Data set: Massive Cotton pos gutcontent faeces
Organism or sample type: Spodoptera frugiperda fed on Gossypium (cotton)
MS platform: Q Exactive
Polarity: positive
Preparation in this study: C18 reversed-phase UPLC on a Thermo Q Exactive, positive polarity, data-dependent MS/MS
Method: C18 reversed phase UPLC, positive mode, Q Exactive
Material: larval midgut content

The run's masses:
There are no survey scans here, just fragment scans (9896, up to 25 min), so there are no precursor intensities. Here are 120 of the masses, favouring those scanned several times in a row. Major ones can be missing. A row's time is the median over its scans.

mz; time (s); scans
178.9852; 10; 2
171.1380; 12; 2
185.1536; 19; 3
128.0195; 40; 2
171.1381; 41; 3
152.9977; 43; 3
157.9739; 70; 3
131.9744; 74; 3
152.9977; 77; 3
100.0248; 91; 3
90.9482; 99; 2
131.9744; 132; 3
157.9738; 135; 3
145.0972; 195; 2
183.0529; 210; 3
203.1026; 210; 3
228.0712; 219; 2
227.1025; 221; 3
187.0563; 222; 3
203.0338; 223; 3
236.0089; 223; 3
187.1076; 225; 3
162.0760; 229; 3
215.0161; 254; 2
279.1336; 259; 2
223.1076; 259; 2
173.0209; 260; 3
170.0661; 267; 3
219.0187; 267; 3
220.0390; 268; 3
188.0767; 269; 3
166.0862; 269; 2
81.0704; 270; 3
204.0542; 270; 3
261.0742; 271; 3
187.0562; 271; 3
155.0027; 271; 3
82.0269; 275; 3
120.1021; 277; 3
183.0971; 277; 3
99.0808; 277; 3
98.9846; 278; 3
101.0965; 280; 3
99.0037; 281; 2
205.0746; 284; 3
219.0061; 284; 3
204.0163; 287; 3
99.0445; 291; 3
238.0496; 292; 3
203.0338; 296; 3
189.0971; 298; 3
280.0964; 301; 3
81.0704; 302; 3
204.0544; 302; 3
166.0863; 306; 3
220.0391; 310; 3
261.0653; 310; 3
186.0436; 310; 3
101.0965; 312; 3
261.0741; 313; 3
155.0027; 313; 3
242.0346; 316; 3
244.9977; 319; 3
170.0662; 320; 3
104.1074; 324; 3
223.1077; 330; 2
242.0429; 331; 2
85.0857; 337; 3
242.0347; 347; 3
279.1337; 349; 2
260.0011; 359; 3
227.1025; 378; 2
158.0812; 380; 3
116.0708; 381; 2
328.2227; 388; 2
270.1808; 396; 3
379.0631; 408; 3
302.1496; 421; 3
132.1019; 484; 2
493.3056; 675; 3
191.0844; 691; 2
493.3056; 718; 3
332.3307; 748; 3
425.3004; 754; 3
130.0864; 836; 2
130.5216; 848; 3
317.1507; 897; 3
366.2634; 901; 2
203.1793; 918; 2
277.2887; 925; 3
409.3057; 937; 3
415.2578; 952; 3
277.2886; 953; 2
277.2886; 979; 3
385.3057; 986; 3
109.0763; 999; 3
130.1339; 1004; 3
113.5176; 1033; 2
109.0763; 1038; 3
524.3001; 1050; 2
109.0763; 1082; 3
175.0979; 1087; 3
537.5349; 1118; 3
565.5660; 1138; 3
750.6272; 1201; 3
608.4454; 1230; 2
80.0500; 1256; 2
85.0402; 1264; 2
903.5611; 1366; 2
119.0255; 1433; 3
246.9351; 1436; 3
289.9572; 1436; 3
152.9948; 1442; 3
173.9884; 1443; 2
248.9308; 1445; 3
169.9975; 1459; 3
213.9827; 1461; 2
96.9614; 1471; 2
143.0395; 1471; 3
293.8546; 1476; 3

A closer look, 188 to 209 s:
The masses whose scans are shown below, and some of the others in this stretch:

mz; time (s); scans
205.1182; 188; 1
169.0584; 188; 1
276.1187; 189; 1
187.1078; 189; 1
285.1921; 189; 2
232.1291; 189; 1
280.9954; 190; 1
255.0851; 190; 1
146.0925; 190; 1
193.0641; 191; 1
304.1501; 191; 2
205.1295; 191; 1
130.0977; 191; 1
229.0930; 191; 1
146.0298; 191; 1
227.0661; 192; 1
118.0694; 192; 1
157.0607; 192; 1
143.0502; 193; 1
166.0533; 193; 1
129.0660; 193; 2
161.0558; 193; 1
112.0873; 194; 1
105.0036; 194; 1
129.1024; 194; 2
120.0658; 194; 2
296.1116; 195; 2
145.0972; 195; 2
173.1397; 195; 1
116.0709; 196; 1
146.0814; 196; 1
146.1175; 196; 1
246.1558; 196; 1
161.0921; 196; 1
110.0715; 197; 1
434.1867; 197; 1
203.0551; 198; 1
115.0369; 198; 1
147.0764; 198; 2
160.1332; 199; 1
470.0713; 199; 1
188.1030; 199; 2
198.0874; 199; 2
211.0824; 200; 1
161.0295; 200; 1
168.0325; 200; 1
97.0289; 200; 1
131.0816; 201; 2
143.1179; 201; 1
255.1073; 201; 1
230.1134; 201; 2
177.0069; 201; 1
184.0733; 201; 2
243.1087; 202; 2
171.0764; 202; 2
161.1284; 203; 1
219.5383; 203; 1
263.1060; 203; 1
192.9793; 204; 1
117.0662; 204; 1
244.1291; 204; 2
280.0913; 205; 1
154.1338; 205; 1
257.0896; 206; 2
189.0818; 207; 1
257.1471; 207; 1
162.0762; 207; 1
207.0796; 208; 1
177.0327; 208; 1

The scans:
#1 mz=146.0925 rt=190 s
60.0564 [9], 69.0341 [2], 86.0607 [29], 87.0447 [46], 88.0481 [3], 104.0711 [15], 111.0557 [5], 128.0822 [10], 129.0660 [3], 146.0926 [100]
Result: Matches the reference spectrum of 4-guanidinobutanoic acid. Formula C5H11N3O2, ion [M+H]+, structure N=C(N)NCCCC(=O)O. Isomers are not excluded.
Annotated peaks: 69.0341 = C4H5O+ (loss of CH7N3O); 86.0607 = C4H8NO+ (loss of CH4N2O); 87.0447 = C4H7O2+ (loss of CH5N3); 104.0711 = C4H10NO2+ (loss of CH2N2); 111.0557 = C5H7N2O+ (loss of H2O + NH3); 128.0822 = C5H10N3O+ (loss of H2O); 129.0660 = C5H9N2O2+ (loss of NH3); 146.0926 = precursor

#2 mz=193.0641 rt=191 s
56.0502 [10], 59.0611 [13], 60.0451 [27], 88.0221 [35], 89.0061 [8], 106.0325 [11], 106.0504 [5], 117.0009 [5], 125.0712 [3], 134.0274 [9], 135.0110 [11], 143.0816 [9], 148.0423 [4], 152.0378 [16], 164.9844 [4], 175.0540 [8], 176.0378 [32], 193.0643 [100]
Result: Composition C6H13N2O3S+; not identified further.
Annotated peaks: 56.0502 = C3H6N+; 59.0611 = C2H7N2+; 60.0451 = C2H6NO+; 88.0221 = C3H6NS+; 89.0061 = C3H5OS+; 106.0325 = C3H8NOS+ (loss of C3H5NO2); 106.0504 = C3H8NO3+ (loss of C3H5NS); 117.0009 = C4H5O2S+ (loss of C2H8N2O); 125.0712 = C6H9N2O+; 134.0274 = C4H8NO2S+ (loss of C2H5NO); 135.0110 = C4H7O3S+ (loss of C2H6N2); 143.0816 = C6H11N2O2+ (loss of H2OS); 148.0423 = C5H10NO2S+ (loss of CH3NO); 152.0378 = C4H10NO3S+ (loss of C2H3N); 175.0540 = C6H11N2O2S+ (loss of H2O); 176.0378 = C6H10NO3S+ (loss of NH3); 193.0643 = precursor

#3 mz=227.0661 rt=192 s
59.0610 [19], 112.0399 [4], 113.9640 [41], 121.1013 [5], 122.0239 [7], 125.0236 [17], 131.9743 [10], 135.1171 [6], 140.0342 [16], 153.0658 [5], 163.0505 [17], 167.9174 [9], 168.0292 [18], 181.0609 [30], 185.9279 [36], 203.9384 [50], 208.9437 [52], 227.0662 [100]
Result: C9H11N2O5+; most likely C9H10N2O5 as [M+H]+. No structure assigned.

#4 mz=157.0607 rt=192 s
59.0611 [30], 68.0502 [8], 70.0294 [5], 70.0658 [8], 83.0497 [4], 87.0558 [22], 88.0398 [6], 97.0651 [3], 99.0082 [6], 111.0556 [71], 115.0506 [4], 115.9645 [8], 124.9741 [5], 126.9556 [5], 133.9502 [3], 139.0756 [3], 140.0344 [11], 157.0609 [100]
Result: [M+H]+ of C6H8N2O3, probably 2-methyl-6-oxo-4,5-dihydro-1H-pyrimidine-4-carboxylic acid, CC1=NC(C(=O)O)CC(=O)N1.
Annotated peaks: 59.0611 = C2H7N2+ (loss of C4H2O3); 68.0502 = C4H6N+ (loss of C2H3NO3); 70.0294 = C3H4NO+ (loss of C3H5NO2); 70.0658 = C4H8N+ (loss of C2HNO3); 83.0497 = C5H7O+ (loss of CH2N2O2); 87.0558 = C3H7N2O+ (loss of C3H2O2); 88.0398 = C3H6NO2+ (loss of C3H3NO); 99.0082 = C4H3O3+ (loss of C2H6N2); 111.0556 = C5H7N2O+ (loss of CH2O2); 115.0506 = C4H7N2O2+ (loss of C2H2O); 140.0344 = C6H6NO3+ (loss of NH3); 157.0609 = precursor
Chance of each structure for C6H8N2O3 [M+H]+: 75% 2-methyl-6-oxo-4,5-dihydro-1H-pyrimidine-4-carboxylic acid, CC1=NC(C(=O)O)CC(=O)N1; 25% something else

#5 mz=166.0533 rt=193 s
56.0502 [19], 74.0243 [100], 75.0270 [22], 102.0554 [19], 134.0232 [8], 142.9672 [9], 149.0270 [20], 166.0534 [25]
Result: [M+H]+, C5H11NO3S, CS(=O)CCC(N)C(=O)O, Methionine sulfoxide [level 2].
Annotated peaks: 56.0502 = C3H6N+; 74.0243 = C2H4NO2+ (loss of C3H8OS); 102.0554 = C4H8NO2+ (loss of CH4OS); 149.0270 = C5H9O3S+ (loss of NH3); 166.0534 = precursor

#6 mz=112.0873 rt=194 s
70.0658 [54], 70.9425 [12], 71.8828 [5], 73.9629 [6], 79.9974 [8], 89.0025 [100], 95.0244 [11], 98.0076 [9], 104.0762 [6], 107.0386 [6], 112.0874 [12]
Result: Composition C5H10N3+; not identified further. This scan alone may not settle the call.

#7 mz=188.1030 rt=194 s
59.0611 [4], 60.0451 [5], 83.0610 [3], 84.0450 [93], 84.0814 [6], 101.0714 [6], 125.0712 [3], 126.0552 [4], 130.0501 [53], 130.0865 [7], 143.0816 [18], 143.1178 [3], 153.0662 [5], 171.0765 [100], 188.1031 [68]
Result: Composition C7H14N3O3+; not identified further. Class: Carboxylic acids and derivatives.
Annotated peaks: 59.0611 = C2H7N2+; 60.0451 = C2H6NO+; 84.0450 = C4H6NO+; 84.0814 = C5H10N+; 101.0714 = C4H9N2O+ (loss of C3H5NO2); 130.0501 = C5H8NO3+ (loss of C2H6N2); 130.0865 = C6H12NO2+ (loss of CH2N2O); 143.0816 = C6H11N2O2+ (loss of CH3NO); 153.0662 = C7H9N2O2+ (loss of H2O + NH3); 171.0765 = C7H11N2O3+ (loss of NH3); 188.1031 = precursor

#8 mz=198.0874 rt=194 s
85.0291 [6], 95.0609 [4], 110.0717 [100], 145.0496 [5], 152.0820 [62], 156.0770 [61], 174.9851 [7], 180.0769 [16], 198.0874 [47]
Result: Neutral formula C8H11N3O3 ([M+H]+); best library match N-Acetylhistidine, SMILES CC(=O)NC(Cc1c[nH]cn1)C(=O)O.
Annotated peaks: 95.0609 = C5H7N2+; 110.0717 = C5H8N3+ histidine immonium; 152.0820 = C7H10N3O+ (loss of CH2O2); 156.0770 = C6H10N3O2+ (loss of C2H2O); 180.0769 = C8H10N3O2+ (loss of H2O); 198.0874 = precursor

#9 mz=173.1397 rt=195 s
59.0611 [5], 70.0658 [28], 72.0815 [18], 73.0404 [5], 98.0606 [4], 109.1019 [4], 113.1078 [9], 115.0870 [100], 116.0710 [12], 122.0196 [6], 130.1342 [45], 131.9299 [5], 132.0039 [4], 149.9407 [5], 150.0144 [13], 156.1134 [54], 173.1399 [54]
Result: C7H17N4O+; most likely C7H16N4O as [M+H]+. No structure assigned.
Annotated peaks: 59.0611 = C2H7N2+; 70.0658 = C4H8N+; 72.0815 = C4H10N+; 73.0404 = C2H5N2O+; 113.1078 = C6H13N2+ (loss of CH4N2O); 115.0870 = C5H11N2O+ (loss of C2H6N2); 130.1342 = C6H16N3+ (loss of HNCO); 156.1134 = C7H14N3O+ (loss of NH3); 173.1399 = precursor

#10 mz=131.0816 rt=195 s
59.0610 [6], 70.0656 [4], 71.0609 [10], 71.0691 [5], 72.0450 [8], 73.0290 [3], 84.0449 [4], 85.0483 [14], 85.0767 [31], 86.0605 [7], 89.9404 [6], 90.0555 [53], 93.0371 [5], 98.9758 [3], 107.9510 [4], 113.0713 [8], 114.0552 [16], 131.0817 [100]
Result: Composition C5H11N2O2+; not identified further.
Annotated peaks: 59.0610 = C2H7N2+ (loss of C3H4O2); 70.0656 = C4H8N+ (loss of CH3NO2); 71.0609 = C3H7N2+ (loss of C2H4O2); 72.0450 = C3H6NO+ (loss of C2H5NO); 73.0290 = C3H5O2+ (loss of C2H6N2); 84.0449 = C4H6NO+ (loss of CH5NO); 85.0767 = C4H9N2+ (loss of CH2O2); 86.0605 = C4H8NO+ (loss of CH3NO); 90.0555 = C3H8NO2+ (loss of C2H3N); 113.0713 = C5H9N2O+ (loss of H2O); 114.0552 = C5H8NO2+ (loss of NH3); 131.0817 = precursor

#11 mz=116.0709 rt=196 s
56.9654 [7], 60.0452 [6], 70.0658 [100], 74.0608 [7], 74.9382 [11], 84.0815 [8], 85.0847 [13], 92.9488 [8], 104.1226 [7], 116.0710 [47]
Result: Composition C5H10NO2+; not identified further. Possibly formed in the source.
Annotated peaks: 60.0452 = C2H6NO+ (loss of C3H4O); 70.0658 = C4H8N+ (loss of CH2O2); 74.0608 = C3H8NO+ (loss of C2H2O); 116.0710 = precursor

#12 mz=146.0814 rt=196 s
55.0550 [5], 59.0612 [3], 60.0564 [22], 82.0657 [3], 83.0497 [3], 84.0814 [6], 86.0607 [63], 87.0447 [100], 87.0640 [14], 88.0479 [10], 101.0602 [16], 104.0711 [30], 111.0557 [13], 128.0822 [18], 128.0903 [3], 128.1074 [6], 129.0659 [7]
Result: Composition C6H12NO3+; not identified further.
Annotated peaks: 55.0550 = C4H7+ (loss of C2H5NO3); 84.0814 = C5H10N+ (loss of CH2O3); 86.0607 = C4H8NO+ (loss of C2H4O2); 87.0447 = C4H7O2+ (loss of C2H5NO); 101.0602 = C5H9O2+ (loss of CH3NO); 104.0711 = C4H10NO2+ (loss of C2H2O)

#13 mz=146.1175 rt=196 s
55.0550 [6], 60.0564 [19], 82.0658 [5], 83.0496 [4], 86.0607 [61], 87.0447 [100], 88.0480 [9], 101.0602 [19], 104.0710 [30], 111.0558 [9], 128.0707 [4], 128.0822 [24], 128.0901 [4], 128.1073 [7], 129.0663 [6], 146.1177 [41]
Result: Composition C7H16NO2+; not identified further.
Annotated peaks: 55.0550 = C4H7+ (loss of C3H9NO2); 82.0658 = C5H8N+; 83.0496 = C5H7O+; 86.0607 = C4H8NO+ (loss of C3H8O); 87.0447 = C4H7O2+ (loss of C3H9N); 101.0602 = C5H9O2+ (loss of C2H7N); 104.0710 = C4H10NO2+ (loss of C3H6); 128.1073 = C7H14NO+ (loss of H2O); 146.1177 = precursor

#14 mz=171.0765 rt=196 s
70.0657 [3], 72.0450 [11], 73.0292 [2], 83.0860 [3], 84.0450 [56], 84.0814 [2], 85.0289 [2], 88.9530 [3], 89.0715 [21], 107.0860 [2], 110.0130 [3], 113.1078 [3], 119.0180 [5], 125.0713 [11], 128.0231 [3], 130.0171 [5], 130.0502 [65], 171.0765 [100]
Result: Composition C7H11N2O3+; not identified further. Possibly formed in the source.
Annotated peaks: 70.0657 = C4H8N+; 72.0450 = C3H6NO+ (loss of C4H5NO2); 83.0860 = C6H11+ (loss of CN2O3); 84.0450 = C4H6NO+ (loss of C3H5NO2); 89.0715 = C3H9N2O+ (loss of C4H2O2); 125.0713 = C6H9N2O+ (loss of CH2O2); 130.0502 = C5H8NO3+ (loss of C2H3N); 171.0765 = precursor

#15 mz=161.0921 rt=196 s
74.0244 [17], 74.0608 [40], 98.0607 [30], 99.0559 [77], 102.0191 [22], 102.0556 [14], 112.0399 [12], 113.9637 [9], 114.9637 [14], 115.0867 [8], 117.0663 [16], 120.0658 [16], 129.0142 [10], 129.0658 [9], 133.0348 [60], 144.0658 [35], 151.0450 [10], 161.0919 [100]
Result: C6H13N2O3+; most likely C6H12N2O3 as [M+H]+. No structure assigned.
Annotated peaks: 74.0244 = C2H4NO2+ (loss of C4H9NO); 74.0608 = C3H8NO+ (loss of C3H5NO2); 98.0607 = C5H8NO+ (loss of CH5NO2); 99.0559 = C4H7N2O+ (loss of C2H6O2); 102.0191 = C3H4NO3+ (loss of C3H9N); 102.0556 = C4H8NO2+ (loss of C2H5NO); 112.0399 = C5H6NO2+; 115.0867 = C5H11N2O+ (loss of CH2O2); 117.0663 = C4H9N2O2+ (loss of C2H4O); 120.0658 = C4H10NO3+ (loss of C2H3N); 129.0658 = C5H9N2O2+ (loss of CH4O); 144.0658 = C6H10NO3+ (loss of NH3); 161.0919 = precursor

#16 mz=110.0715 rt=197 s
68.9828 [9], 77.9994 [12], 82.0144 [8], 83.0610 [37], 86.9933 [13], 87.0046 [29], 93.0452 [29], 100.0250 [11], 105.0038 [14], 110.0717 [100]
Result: Tentative composition C5H8N3+. Possibly formed in the source.

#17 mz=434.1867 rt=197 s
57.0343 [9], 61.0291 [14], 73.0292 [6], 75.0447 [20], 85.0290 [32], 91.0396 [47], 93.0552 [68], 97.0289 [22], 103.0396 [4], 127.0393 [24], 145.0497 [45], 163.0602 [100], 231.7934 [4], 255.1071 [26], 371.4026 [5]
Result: C15H32NO13+; most likely C15H28O13 as [M+NH4]+. No structure assigned.
Annotated peaks: 57.0343 = C3H5O+; 61.0291 = C2H5O2+; 73.0292 = C3H5O2+; 75.0447 = C3H7O2+; 85.0290 = C4H5O2+; 91.0396 = C3H7O3+; 93.0552 = C3H9O3+; 97.0289 = C5H5O2+; 103.0396 = C4H7O3+; 127.0393 = C6H7O3+; 145.0497 = C6H9O4+; 163.0602 = C6H11O5+
Chance of each structure for C15H28O13 [M+NH4]+: 9% OCC(O)COC1OC(COC2OC(CO)C(O)C(O)C2O)C(O)C(O)C1O; 5% OCC1OC(OCC(O)COC2OC(CO)C(O)C(O)C2O)C(O)C(O)C1O; 4% 2-(D-glucopyranosyloxy)-3-hydroxypropyl D-galactopyranoside, OCC(COC1OC(CO)C(O)C(O)C1O)OC1OC(CO)C(O)C(O)C1O; 82% something else

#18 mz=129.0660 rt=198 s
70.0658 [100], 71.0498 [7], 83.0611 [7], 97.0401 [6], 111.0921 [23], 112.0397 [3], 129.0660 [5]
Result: Composition C5H9N2O2+; not identified further.
Annotated peaks: 70.0658 = C4H8N+ (loss of CHNO2); 71.0498 = C4H7O+ (loss of CH2N2O); 83.0611 = C4H7N2+ (loss of CH2O2); 97.0401 = C4H5N2O+ (loss of CH4O); 129.0660 = precursor

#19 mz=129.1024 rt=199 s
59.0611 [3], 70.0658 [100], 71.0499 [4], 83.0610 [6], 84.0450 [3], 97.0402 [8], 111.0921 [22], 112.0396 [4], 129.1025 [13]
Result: C6H13N2O+; most likely C6H12N2O as [M+H]+. No structure assigned.
Annotated peaks: 70.0658 = C4H8N+ (loss of C2H5NO); 71.0499 = C4H7O+ (loss of C2H6N2); 83.0610 = C4H7N2+ (loss of C2H6O); 111.0921 = C6H11N2+ (loss of H2O); 129.1025 = precursor

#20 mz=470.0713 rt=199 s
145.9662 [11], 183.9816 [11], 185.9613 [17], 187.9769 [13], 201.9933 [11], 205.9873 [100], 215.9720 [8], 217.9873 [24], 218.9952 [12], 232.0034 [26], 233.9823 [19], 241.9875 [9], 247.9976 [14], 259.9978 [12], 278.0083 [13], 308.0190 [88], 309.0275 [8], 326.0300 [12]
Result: Losses from the precursor: C6H10O5 to 308.0190, C12H20O10 to 145.9662.

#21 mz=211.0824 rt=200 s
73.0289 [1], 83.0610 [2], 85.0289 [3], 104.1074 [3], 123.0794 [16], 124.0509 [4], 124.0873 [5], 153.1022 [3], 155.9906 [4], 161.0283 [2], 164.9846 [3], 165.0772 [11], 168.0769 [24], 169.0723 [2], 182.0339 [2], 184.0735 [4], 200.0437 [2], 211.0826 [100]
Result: Composition C8H11N4O3+; not identified further.
Annotated peaks: 73.0289 = C3H5O2+; 83.0610 = C4H7N2+; 85.0289 = C4H5O2+; 123.0794 = C6H9N3+•; 124.0509 = C5H6N3O+ (loss of C3H5NO2); 124.0873 = C6H10N3+ (loss of C2HNO3); 165.0772 = C7H9N4O+ (loss of CH2O2); 168.0769 = C7H10N3O2+ (loss of HNCO); 169.0723 = C6H9N4O2+ (loss of C2H2O); 211.0826 = precursor

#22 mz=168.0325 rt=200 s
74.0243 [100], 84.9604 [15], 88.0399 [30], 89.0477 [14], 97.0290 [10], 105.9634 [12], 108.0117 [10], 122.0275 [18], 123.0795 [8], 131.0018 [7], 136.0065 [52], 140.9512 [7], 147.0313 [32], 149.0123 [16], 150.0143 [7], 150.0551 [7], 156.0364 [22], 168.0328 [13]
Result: Tentative composition C4H10NO4S+.
Annotated peaks: 74.0243 = C2H4NO2+ (loss of C2H6O2S); 88.0399 = C3H6NO2+ (loss of CH4O2S); 108.0117 = C2H6NO2S+ (loss of C2H4O2); 122.0275 = C3H8NO2S+ (loss of CH2O2); 136.0065 = C3H6NO3S+ (loss of CH4O); 168.0328 = precursor
Chance of each structure for C4H9NO4S [M+H]+: 32% Homocysteinesulfinic acid, NC(CCS(=O)O)C(=O)O; 68% something else

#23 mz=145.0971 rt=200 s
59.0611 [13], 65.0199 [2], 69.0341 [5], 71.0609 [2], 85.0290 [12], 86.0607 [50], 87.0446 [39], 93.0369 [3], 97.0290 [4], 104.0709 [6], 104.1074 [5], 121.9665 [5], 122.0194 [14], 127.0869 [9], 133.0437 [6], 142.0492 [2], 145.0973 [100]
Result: C6H13N2O2+; most likely C6H12N2O2 as [M+H]+. No structure assigned. Class: Carboxylic acids and derivatives.
Annotated peaks: 59.0611 = C2H7N2+ (loss of C4H6O2); 69.0341 = C4H5O+ (loss of C2H8N2O); 85.0290 = C4H5O2+ (loss of C2H8N2); 86.0607 = C4H8NO+ (loss of C2H5NO); 87.0446 = C4H7O2+ (loss of C2H6N2); 104.0709 = C4H10NO2+ (loss of C2H3N); 127.0869 = C6H11N2O+ (loss of H2O); 145.0973 = precursor
Chance of each structure for C6H12N2O2 [M+H]+: 12% CC(N)=NCCCC(=O)O (in silico); 88% something else

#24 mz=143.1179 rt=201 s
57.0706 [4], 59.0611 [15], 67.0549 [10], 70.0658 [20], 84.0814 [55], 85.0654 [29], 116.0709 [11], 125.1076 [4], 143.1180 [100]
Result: Composition C7H15N2O+; not identified further.
Annotated peaks: 57.0706 = C4H9+ (loss of C3H6N2O); 59.0611 = C2H7N2+ (loss of C5H8O); 67.0549 = C5H7+ (loss of C2H8N2O); 70.0658 = C4H8N+ (loss of C3H7NO); 84.0814 = C5H10N+ (loss of C2H5NO); 85.0654 = C5H9O+ (loss of C2H6N2); 125.1076 = C7H13N2+ (loss of H2O); 143.1180 = precursor

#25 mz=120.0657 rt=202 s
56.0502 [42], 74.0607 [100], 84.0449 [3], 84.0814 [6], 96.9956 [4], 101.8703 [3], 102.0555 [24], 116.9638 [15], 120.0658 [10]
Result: C4H10NO3+; most likely C4H9NO3 as [M+H]+. No structure assigned.
Annotated peaks: 56.0502 = C3H6N+ (loss of CH2O2 + H2O); 74.0607 = C3H8NO+ (loss of CH2O2); 102.0555 = C4H8NO2+ (loss of H2O); 120.0658 = precursor
Chance of each structure for C4H9NO3 [M+H]+: 14% threonine, CC(O)C(N)C(=O)O; 86% something else

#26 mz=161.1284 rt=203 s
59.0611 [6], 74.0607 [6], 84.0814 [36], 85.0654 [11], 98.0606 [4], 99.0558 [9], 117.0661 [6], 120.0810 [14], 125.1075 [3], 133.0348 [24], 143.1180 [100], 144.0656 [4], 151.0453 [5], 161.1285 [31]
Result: Composition C7H17N2O2+; not identified further.
Annotated peaks: 59.0611 = C2H7N2+; 74.0607 = C3H8NO+ (loss of C4H9NO); 84.0814 = C5H10N+ (loss of C2H7NO2); 85.0654 = C5H9O+ (loss of C2H8N2O); 99.0558 = C4H7N2O+; 117.0661 = C4H9N2O2+ (loss of C3H8); 143.1180 = C7H15N2O+ (loss of H2O); 161.1285 = precursor

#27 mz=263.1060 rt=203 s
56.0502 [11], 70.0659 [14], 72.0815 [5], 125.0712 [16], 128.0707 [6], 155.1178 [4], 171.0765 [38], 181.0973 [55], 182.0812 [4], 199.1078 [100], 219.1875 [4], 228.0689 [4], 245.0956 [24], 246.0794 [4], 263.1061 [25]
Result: C10H19N2O4S+; most likely C10H18N2O4S as [M+H]+. No structure assigned. Class: Carboxylic acids and derivatives.
Annotated peaks: 56.0502 = C3H6N+; 70.0659 = C4H8N+; 72.0815 = C4H10N+; 125.0712 = C6H9N2O+; 128.0707 = C6H10NO2+; 171.0765 = C7H11N2O3+ (loss of C3H8OS); 181.0973 = C9H13N2O2+; 182.0812 = C9H12NO3+; 199.1078 = C9H15N2O3+ (loss of CH4OS); 245.0956 = C10H17N2O3S+ (loss of H2O); 246.0794 = C10H16NO4S+ (loss of NH3); 263.1061 = precursor
Chance of each structure for C10H18N2O4S [M+H]+: 15% CS(=O)CCC(N)C(=O)N1CCCC1C(=O)O (in silico); 85% something else

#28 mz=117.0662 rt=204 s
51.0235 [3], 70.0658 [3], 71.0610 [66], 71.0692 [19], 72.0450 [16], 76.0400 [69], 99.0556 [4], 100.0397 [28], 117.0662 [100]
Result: Composition C4H9N2O2+; not identified further. Class: Carboxylic acids and derivatives.
Annotated peaks: 71.0610 = C3H7N2+ (loss of CH2O2); 72.0450 = C3H6NO+ (loss of CH3NO); 76.0400 = C2H6NO2+ (loss of C2H3N); 99.0556 = C4H7N2O+ (loss of H2O); 100.0397 = C4H6NO2+ (loss of NH3); 117.0662 = precursor

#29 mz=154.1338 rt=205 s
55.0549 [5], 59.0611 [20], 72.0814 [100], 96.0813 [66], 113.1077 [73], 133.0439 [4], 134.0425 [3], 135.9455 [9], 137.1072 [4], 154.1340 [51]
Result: Composition C8H16N3+; not identified further.
Annotated peaks: 55.0549 = C4H7+ (loss of C4H9N3); 59.0611 = C2H7N2+ (loss of C6H9N); 72.0814 = C4H10N+ (loss of C4H6N2); 96.0813 = C6H10N+ (loss of C2H6N2); 113.1077 = C6H13N2+ (loss of C2H3N); 137.1072 = C8H13N2+ (loss of NH3); 154.1340 = precursor

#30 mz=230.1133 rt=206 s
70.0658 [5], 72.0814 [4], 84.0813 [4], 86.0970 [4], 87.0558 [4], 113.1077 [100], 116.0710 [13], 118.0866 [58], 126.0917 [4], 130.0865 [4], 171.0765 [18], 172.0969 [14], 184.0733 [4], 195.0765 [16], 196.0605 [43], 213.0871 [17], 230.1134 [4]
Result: C9H16N3O4+; most likely C9H15N3O4 as [M+H]+. No structure assigned.
Annotated peaks: 70.0658 = C4H8N+; 84.0813 = C5H10N+; 113.1077 = C6H13N2+; 116.0710 = C5H10NO2+; 118.0866 = C5H12NO2+; 126.0917 = C7H12NO+; 171.0765 = C7H11N2O3+ (loss of C2H5NO); 172.0969 = C8H14NO3+ (loss of CH2N2O); 195.0765 = C9H11N2O3+ (loss of H2O + NH3); 213.0871 = C9H13N2O4+ (loss of NH3); 230.1134 = precursor
Chance of each structure for C9H15N3O4 [M+H]+: 21% asparagylproline, NC(=O)CC(N)C(=O)N1CCCC1C(=O)O; 79% something else

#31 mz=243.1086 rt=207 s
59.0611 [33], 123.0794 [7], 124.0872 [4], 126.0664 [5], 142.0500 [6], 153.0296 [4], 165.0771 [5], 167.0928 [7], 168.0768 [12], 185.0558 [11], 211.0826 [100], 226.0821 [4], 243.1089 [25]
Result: Composition C9H15N4O4+; not identified further.
Annotated peaks: 59.0611 = C2H7N2+; 126.0664 = C5H8N3O+; 142.0500 = C6H8NO3+; 153.0296 = C6H5N2O3+ (loss of C3H10N2O); 165.0771 = C7H9N4O+ (loss of C2H6O3); 167.0928 = C7H11N4O+ (loss of C2H4O3); 168.0768 = C7H10N3O2+ (loss of C2H5NO2); 185.0558 = C7H9N2O4+ (loss of C2H6N2); 211.0826 = C8H11N4O3+ (loss of CH4O); 243.1089 = precursor

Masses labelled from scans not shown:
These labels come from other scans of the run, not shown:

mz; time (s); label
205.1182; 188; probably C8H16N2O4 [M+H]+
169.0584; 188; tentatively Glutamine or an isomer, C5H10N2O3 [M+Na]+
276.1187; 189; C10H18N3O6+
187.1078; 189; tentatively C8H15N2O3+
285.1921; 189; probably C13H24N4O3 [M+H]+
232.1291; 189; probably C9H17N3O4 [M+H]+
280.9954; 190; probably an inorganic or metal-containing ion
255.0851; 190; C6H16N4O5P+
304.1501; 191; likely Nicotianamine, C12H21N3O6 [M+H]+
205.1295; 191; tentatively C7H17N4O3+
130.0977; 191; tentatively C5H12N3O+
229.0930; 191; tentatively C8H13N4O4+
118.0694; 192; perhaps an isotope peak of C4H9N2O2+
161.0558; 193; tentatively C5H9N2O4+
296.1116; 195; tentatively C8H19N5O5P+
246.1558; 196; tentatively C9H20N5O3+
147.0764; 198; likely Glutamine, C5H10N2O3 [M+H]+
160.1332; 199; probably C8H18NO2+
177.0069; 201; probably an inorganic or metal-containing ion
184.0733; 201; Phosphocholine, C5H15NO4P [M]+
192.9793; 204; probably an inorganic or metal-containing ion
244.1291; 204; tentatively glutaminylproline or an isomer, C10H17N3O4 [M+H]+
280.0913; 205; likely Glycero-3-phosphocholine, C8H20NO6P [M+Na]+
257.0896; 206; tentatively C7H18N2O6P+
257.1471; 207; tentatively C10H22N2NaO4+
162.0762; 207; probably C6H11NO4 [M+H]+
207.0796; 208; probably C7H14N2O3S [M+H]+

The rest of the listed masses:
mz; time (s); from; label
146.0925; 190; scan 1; putatively 4-guanidinobutanoic acid, C5H11N3O2 [M+H]+
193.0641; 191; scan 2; C6H13N2O3S+
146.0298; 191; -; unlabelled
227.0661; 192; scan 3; probably C9H10N2O5 [M+H]+
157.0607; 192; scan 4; likely 2-methyl-6-oxo-4,5-dihydro-1H-pyrimidine-4-carboxylic acid, C6H8N2O3 [M+H]+
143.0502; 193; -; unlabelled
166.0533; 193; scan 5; putatively Methionine sulfoxide, C5H11NO3S [M+H]+
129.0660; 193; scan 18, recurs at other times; C5H9N2O2+ (perhaps background, or a peak's tail)
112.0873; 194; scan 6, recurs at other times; probably C5H10N3+ (perhaps background, or a peak's tail)
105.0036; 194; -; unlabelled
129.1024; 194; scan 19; probably C6H12N2O [M+H]+
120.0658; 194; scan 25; probably C4H9NO3 [M+H]+
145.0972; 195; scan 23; probably C6H12N2O2 [M+H]+
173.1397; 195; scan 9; probably C7H16N4O [M+H]+
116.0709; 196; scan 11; C5H10NO2+
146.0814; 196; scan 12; C6H12NO3+
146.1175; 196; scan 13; C7H16NO2+
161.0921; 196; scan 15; probably C6H12N2O3 [M+H]+
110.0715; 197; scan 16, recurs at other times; tentatively C5H8N3+ (perhaps background, or a peak's tail)
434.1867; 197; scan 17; probably C15H28O13 [M+NH4]+
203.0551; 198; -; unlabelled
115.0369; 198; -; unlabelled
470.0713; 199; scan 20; unlabelled
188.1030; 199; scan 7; C7H14N3O3+
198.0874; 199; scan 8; putatively N-Acetylhistidine, C8H11N3O3 [M+H]+
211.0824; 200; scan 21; C8H11N4O3+
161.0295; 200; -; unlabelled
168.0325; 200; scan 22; tentatively C4H10NO4S+
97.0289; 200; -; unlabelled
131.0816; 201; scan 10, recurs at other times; C5H11N2O2+ (perhaps background, or a peak's tail)
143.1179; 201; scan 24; C7H15N2O+
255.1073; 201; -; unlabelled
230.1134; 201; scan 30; probably C9H15N3O4 [M+H]+
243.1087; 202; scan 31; C9H15N4O4+
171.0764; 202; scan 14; C7H11N2O3+
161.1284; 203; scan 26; C7H17N2O2+
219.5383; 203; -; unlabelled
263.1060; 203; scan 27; probably C10H18N2O4S [M+H]+
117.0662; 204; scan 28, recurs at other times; C4H9N2O2+ (perhaps background, or a peak's tail)
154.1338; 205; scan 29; C8H16N3+
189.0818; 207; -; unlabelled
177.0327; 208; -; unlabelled